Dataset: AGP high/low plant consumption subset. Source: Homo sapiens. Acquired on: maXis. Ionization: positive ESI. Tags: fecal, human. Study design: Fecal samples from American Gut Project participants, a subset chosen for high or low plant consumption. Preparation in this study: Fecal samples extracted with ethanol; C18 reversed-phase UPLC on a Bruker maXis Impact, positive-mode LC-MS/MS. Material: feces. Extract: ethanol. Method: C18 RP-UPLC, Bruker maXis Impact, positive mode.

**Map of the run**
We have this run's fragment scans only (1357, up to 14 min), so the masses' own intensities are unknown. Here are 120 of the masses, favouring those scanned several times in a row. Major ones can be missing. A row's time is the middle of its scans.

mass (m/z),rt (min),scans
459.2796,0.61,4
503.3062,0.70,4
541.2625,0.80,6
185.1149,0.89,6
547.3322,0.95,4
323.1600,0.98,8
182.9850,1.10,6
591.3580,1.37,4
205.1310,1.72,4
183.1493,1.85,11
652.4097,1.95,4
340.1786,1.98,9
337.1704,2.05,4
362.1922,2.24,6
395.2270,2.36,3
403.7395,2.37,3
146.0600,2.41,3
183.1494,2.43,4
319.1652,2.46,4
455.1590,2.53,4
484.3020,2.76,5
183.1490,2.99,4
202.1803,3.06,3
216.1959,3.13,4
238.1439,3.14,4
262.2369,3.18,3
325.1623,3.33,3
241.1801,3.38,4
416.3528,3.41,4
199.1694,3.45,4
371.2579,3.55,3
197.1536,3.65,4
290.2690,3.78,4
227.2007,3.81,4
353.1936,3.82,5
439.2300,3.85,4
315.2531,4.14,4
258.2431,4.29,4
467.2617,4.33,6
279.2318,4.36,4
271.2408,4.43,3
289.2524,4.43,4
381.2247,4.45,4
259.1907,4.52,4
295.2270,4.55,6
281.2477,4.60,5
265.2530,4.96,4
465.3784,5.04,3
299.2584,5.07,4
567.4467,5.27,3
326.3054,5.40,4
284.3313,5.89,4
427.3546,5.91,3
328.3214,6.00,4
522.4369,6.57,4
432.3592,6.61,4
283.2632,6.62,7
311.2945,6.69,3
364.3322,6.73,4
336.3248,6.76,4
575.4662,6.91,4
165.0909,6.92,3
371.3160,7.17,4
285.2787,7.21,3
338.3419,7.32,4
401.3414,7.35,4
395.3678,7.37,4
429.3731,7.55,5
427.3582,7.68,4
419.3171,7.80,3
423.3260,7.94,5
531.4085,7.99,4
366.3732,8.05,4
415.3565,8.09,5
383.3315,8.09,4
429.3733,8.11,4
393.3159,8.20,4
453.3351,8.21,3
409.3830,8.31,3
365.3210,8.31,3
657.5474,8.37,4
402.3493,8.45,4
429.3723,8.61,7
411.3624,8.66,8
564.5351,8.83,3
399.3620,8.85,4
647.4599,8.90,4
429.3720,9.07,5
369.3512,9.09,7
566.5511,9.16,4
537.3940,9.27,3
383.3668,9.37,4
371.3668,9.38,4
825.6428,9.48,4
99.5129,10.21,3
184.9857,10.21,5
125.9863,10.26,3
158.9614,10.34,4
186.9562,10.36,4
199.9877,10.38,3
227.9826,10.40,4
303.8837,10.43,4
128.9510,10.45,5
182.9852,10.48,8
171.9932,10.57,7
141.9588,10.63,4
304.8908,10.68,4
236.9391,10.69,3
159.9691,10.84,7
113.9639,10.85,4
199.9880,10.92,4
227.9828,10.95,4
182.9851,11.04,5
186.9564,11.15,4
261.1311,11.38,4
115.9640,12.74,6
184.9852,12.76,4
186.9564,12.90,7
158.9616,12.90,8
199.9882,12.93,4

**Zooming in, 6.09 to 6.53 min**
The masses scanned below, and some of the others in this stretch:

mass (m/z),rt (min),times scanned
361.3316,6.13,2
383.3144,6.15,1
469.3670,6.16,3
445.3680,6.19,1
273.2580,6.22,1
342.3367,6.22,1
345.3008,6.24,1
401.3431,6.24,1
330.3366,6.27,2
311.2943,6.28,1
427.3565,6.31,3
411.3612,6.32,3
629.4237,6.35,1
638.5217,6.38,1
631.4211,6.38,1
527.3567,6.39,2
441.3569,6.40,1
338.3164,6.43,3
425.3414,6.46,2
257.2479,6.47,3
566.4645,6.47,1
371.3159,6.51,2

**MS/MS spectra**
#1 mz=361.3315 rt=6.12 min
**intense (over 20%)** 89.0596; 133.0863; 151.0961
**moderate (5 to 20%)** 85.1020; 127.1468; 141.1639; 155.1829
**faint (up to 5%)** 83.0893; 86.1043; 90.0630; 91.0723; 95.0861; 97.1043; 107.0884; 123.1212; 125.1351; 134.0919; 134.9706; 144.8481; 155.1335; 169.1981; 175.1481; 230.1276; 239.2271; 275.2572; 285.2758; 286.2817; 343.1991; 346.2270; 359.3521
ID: Tentatively 2-[2-(2-pentadecoxyethoxy)ethoxy]ethanol, CCCCCCCCCCCCCCCOCCOCCOCCO or a related isomer (C21H44O4, [M+H]+). Class: Organooxygen compounds.
Possible structures for C21H44O4 [M+H]+ (probability): 2-[2-(2-pentadecoxyethoxy)ethoxy]ethanol, CCCCCCCCCCCCCCCOCCOCCOCCO 0.42; something else 0.58
Peak formulas, by exact mass: 151.0961: C6H15O4+; 141.1639: C10H21+; 85.1020: C6H13+

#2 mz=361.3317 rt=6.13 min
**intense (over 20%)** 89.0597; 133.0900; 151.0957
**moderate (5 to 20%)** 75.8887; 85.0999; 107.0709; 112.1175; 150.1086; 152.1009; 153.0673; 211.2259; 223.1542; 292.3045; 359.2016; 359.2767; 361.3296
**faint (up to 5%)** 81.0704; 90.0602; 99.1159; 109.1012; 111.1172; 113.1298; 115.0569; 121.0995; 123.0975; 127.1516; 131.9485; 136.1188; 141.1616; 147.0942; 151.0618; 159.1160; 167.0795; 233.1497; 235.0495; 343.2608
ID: Tentatively 2-[2-(2-pentadecoxyethoxy)ethoxy]ethanol, CCCCCCCCCCCCCCCOCCOCCOCCO or a related isomer (C21H44O4, [M+H]+). Class: Organooxygen compounds. This scan alone may not settle the call.
Peak formulas, by exact mass: 361.3296: precursor; 151.0957: C6H15O4+; 107.0709: C4H11O3+; 99.1159: C7H15+; 81.0704: C6H9+

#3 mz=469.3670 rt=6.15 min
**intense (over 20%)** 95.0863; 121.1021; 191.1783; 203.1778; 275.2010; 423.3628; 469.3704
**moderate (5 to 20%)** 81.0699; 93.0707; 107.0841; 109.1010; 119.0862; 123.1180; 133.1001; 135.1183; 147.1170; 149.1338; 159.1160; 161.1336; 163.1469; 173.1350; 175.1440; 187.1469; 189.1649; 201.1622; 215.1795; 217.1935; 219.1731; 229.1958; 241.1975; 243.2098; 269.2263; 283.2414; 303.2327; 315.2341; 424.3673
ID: The ion is C31H49O3+. This scan alone may not settle the call.
Peak formulas, by exact mass: 469.3704: precursor; 423.3628: C30H47O+ loss of CH2O2; 303.2327: C20H31O2+; 283.2414: C21H31+; 275.2010: C18H27O2+; 269.2263: C20H29+; 243.2098: C18H27+; 229.1958: C17H25+; 215.1795: C16H23+; 189.1649: C14H21+; 159.1160: C12H15+; 147.1170: C11H15+; 121.1021: C9H13+; 119.0862: C9H11+; 109.1010: C8H13+; 95.0863: C7H11+; 93.0707: C7H9+; 81.0699: C6H9+

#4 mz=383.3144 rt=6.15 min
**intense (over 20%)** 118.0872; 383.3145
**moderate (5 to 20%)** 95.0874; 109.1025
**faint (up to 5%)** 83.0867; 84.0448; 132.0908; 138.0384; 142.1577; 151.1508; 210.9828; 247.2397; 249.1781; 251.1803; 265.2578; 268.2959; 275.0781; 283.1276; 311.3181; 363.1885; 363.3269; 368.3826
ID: Comes out with scan 1, and together they fit one molecule, C21H44O4, as [M+H]+ there and [M+Na]+ here. From this scan alone: The ion is C23H43O4+. This scan alone may not settle the call.

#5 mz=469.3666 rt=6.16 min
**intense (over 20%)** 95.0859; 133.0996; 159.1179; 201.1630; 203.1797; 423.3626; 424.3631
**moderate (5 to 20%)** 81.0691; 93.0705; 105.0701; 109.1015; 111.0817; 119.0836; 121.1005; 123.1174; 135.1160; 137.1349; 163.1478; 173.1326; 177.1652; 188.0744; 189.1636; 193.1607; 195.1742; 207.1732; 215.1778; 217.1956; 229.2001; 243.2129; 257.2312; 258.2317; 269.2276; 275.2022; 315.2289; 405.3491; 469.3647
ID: Ion C31H49O3+, likely [M+H]+ of C31H48O3; structure open. Class: Prenol lipids.
Peak formulas, by exact mass: 469.3647: precursor; 423.3626: C30H47O+ loss of CH2O2; 269.2276: C20H29+; 217.1956: C16H25+; 203.1797: C15H23+; 201.1630: C15H21+; 195.1742: C13H23O+; 189.1636: C14H21+; 173.1326: C13H17+; 163.1478: C12H19+; 159.1179: C12H15+; 135.1160: C10H15+; 123.1174: C9H15+; 121.1005: C9H13+; 109.1015: C8H13+; 105.0701: C8H9+; 95.0859: C7H11+; 93.0705: C7H9+; 81.0691: C6H9+

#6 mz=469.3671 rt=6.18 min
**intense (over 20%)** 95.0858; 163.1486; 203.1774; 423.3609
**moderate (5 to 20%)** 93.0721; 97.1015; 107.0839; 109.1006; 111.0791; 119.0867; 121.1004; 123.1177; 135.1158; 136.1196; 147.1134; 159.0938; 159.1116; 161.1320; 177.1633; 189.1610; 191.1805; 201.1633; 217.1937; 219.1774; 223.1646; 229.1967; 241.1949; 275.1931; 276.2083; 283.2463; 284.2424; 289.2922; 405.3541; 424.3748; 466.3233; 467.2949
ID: The ion is C31H49O3+. Class: Prenol lipids.
Peak formulas, by exact mass: 423.3609: C30H47O+ loss of CH2O2; 276.2083: C18H28O2+•; 241.1949: C18H25+; 201.1633: C15H21+; 191.1805: C14H23+; 177.1633: C13H21+; 163.1486: C12H19+; 161.1320: C12H17+; 123.1177: C9H15+; 121.1004: C9H13+; 109.1006: C8H13+; 97.1015: C7H13+; 95.0858: C7H11+

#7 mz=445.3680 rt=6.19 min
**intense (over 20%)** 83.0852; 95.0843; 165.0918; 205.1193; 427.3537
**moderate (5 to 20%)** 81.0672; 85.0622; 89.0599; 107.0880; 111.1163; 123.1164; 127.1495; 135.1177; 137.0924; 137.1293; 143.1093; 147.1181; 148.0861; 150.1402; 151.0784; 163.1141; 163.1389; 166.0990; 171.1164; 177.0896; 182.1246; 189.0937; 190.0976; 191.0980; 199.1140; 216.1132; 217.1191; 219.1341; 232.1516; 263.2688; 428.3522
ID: The ion is C29H49O3+. Class: Prenol lipids.
Peak formulas, by exact mass: 171.1164: C13H15+; 166.0990: C10H14O2+•; 165.0918: C10H13O2+; 135.1177: C10H15+; 123.1164: C9H15+; 111.1163: C8H15+; 83.0852: C6H11+

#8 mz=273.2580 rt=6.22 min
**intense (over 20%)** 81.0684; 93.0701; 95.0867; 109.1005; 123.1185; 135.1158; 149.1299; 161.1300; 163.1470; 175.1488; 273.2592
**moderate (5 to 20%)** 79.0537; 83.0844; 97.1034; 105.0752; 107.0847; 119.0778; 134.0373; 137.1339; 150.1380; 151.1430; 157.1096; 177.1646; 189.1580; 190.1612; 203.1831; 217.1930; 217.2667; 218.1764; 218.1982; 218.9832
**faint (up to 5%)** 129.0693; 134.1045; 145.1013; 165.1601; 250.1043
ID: The ion is C20H33+.

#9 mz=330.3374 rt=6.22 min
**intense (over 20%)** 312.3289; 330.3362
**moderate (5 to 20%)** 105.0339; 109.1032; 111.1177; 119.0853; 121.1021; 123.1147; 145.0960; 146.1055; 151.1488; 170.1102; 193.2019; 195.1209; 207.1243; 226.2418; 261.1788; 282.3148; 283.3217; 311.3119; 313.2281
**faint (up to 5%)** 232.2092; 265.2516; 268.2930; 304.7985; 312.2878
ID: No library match. No confident formula. Small ions: 119.0853 C9H11+, 111.1177 C8H15+.

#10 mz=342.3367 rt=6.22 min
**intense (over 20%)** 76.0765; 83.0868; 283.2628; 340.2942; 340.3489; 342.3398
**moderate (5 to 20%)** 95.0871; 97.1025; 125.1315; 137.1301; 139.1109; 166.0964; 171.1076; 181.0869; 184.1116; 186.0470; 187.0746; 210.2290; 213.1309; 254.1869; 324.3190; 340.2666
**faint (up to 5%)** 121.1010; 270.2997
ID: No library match. Ranked ion formulas (unconfirmed): C21H44NO2+, score 0.31. Neutral losses: C3H9N to 283.2628. Small ions: 76.0765 C3H10NO+.

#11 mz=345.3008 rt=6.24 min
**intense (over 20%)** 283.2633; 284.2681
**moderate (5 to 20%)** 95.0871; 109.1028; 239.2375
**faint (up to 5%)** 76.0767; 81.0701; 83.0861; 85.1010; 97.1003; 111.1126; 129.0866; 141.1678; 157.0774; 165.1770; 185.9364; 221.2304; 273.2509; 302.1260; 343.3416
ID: Tentatively 2-(2-hydroxyethoxy)ethyl hexadecanoate, CCCCCCCCCCCCCCCC(=O)OCCOCCO or a related isomer (C20H40O4, [M+H]+). Class: Fatty Acyls. This scan alone may not settle the call.
Peak formulas, by exact mass: 283.2633: C18H35O2+ loss of C2H6O2; 239.2375: C16H31O+; 85.1010: C6H13+; 83.0861: C6H11+

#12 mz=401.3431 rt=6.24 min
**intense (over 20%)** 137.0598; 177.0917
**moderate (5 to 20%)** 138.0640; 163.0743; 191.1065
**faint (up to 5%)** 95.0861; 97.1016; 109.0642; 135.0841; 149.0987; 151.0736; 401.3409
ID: The ion is C27H45O2+.
Peak formulas, by exact mass: 401.3409: precursor; 191.1065: C12H15O2+; 177.0917: C11H13O2+; 137.0598: C8H9O2+; 95.0861: C7H11+

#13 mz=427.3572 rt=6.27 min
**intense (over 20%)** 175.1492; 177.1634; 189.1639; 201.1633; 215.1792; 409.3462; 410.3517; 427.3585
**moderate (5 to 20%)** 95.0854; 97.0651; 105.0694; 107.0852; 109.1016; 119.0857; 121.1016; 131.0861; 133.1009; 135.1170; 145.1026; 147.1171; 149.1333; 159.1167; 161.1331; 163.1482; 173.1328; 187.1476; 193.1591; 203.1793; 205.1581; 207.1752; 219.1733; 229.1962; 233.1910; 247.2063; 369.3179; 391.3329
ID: Ion C29H47O2+, likely [M+H]+ of C29H46O2; structure open.
Peak formulas, by exact mass: 427.3585: precursor; 409.3462: C29H45O+ loss of H2O; 247.2063: C17H27O+; 233.1910: C16H25O+; 229.1962: C17H25+; 215.1792: C16H23+; 207.1752: C14H23O+; 205.1581: C14H21O+; 203.1793: C15H23+; 201.1633: C15H21+; 193.1591: C13H21O+; 189.1639: C14H21+; 187.1476: C14H19+; 177.1634: C13H21+; 175.1492: C13H19+; 173.1328: C13H17+; 163.1482: C12H19+; 161.1331: C12H17+; 159.1167: C12H15+; 149.1333: C11H17+; 147.1171: C11H15+; 135.1170: C10H15+; 133.1009: C10H13+; 131.0861: C10H11+; 121.1016: C9H13+; 119.0857: C9H11+; 109.1016: C8H13+; 107.0852: C8H11+; 105.0694: C8H9+; 97.0651: C6H9O+; 95.0854: C7H11+

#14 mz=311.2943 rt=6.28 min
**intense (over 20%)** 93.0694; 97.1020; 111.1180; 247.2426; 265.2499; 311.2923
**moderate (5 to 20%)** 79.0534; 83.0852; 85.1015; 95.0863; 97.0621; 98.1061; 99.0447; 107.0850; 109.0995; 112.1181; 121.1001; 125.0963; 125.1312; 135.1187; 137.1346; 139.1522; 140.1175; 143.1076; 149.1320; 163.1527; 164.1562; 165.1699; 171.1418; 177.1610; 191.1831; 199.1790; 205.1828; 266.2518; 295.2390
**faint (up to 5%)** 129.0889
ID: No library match. No confident formula. Small ions: 125.0963 C8H13O+, 107.0850 C8H11+, 99.0447 C5H7O2+, 97.1020 C7H13+, 95.0863 C7H11+, 93.0694 C7H9+, 85.1015 C6H13+, 83.0852 C6H11+.

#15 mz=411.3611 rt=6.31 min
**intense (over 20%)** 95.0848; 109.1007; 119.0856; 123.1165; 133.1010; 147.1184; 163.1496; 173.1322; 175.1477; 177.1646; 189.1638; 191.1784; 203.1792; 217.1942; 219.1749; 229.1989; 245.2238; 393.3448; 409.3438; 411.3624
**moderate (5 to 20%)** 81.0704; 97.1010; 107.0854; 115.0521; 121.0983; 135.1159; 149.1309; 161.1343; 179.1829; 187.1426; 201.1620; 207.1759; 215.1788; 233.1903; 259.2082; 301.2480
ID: Ion C29H47O+, likely [M+H]+ of C29H46O; structure open.
Possible structures for C29H46O [M+H]+ (probability): CC1(C)CCC2CCC3(C)C(=CCC4C5(C)CCC(=O)C(C)(C)C5CCC43C)C2C1 0.29; CC1CCC2(C)CCC3(C)C(=CCC4C5(C)CCC(=O)C(C)C5CCC43C)C2C1C 0.03; something else 0.68
Peak formulas, by exact mass: 411.3624: precursor; 233.1903: C16H25O+; 219.1749: C15H23O+; 217.1942: C16H25+; 215.1788: C16H23+; 203.1792: C15H23+; 189.1638: C14H21+; 177.1646: C13H21+; 175.1477: C13H19+; 173.1322: C13H17+; 133.1010: C10H13+; 123.1165: C9H15+; 119.0856: C9H11+; 109.1007: C8H13+; 107.0854: C8H11+; 97.1010: C7H13+; 95.0848: C7H11+; 81.0704: C6H9+

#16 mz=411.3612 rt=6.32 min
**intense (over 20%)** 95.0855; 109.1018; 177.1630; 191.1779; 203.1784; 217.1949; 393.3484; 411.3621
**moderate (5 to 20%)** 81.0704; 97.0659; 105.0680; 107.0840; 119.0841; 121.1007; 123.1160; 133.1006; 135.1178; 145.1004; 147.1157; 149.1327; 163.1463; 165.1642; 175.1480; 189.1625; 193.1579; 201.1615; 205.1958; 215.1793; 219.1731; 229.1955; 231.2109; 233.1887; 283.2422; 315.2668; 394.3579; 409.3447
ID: The ion is C29H47O+. This scan alone may not settle the call.
Peak formulas, by exact mass: 411.3621: precursor; 394.3579: C29H46+•; 283.2422: C21H31+; 231.2109: C17H27+; 229.1955: C17H25+; 217.1949: C16H25+; 215.1793: C16H23+; 205.1958: C15H25+; 193.1579: C13H21O+; 177.1630: C13H21+; 175.1480: C13H19+; 165.1642: C12H21+; 149.1327: C11H17+; 145.1004: C11H13+; 135.1178: C10H15+; 133.1006: C10H13+; 123.1160: C9H15+; 121.1007: C9H13+; 109.1018: C8H13+; 95.0855: C7H11+; 81.0704: C6H9+

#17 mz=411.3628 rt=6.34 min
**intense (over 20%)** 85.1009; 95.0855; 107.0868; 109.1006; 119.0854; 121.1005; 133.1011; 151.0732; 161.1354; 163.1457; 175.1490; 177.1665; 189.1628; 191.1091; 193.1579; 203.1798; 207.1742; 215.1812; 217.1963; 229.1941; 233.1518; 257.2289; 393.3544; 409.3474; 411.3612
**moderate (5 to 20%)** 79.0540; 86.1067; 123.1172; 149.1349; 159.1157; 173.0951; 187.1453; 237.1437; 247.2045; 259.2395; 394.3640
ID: The ion is C29H47O+.

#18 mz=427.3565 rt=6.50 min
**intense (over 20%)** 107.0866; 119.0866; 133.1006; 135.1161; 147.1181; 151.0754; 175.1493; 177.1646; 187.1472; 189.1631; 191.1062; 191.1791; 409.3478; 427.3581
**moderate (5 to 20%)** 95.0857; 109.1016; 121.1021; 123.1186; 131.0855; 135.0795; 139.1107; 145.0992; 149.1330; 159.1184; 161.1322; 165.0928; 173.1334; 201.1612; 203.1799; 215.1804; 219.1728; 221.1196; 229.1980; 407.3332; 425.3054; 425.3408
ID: The ion is C29H47O2+.
Peak formulas, by exact mass: 427.3581: precursor; 409.3478: C29H45O+ loss of H2O; 215.1804: C16H23+; 203.1799: C15H23+; 191.1791: C14H23+; 191.1062: C12H15O2+; 189.1631: C14H21+; 177.1646: C13H21+; 173.1334: C13H17+; 161.1322: C12H17+; 151.0754: C9H11O2+; 149.1330: C11H17+; 135.1161: C10H15+; 133.1006: C10H13+; 131.0855: C10H11+; 121.1021: C9H13+; 119.0866: C9H11+; 109.1016: C8H13+; 107.0866: C8H11+; 95.0857: C7H11+

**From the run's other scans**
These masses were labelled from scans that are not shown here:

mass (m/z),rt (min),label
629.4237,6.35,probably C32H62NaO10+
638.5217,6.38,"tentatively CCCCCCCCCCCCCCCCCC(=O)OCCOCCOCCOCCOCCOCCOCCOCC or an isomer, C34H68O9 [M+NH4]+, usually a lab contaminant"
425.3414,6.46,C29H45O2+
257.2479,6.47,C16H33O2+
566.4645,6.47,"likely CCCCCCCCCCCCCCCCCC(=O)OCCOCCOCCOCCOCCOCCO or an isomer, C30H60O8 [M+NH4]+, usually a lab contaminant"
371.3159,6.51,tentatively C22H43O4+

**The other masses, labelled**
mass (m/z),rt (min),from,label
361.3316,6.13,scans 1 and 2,"tentatively 2-[2-(2-pentadecoxyethoxy)ethoxy]ethanol or an isomer, C21H44O4 [M+H]+, usually a lab contaminant"
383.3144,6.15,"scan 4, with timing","probably C23H43O4+, though it may just be [M+Na]+ of the molecule that gives 361.3316 (tentatively 2-[2-(2-pentadecoxyethoxy)ethoxy]ethanol or an isomer), usually a lab contaminant"
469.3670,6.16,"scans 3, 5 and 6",probably C31H48O3 [M+H]+
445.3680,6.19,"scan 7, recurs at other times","C29H49O3+ (perhaps background, or a peak's tail)"
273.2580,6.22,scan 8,probably C20H33+
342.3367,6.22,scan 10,unlabelled
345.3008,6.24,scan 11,"tentatively 2-(2-hydroxyethoxy)ethyl hexadecanoate or an isomer, C20H40O4 [M+H]+, usually a lab contaminant"
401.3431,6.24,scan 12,C27H45O2+
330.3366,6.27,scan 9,unlabelled
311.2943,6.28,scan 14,unlabelled
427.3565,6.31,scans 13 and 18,probably C29H46O2 [M+H]+
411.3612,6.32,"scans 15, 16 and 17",probably C29H46O [M+H]+
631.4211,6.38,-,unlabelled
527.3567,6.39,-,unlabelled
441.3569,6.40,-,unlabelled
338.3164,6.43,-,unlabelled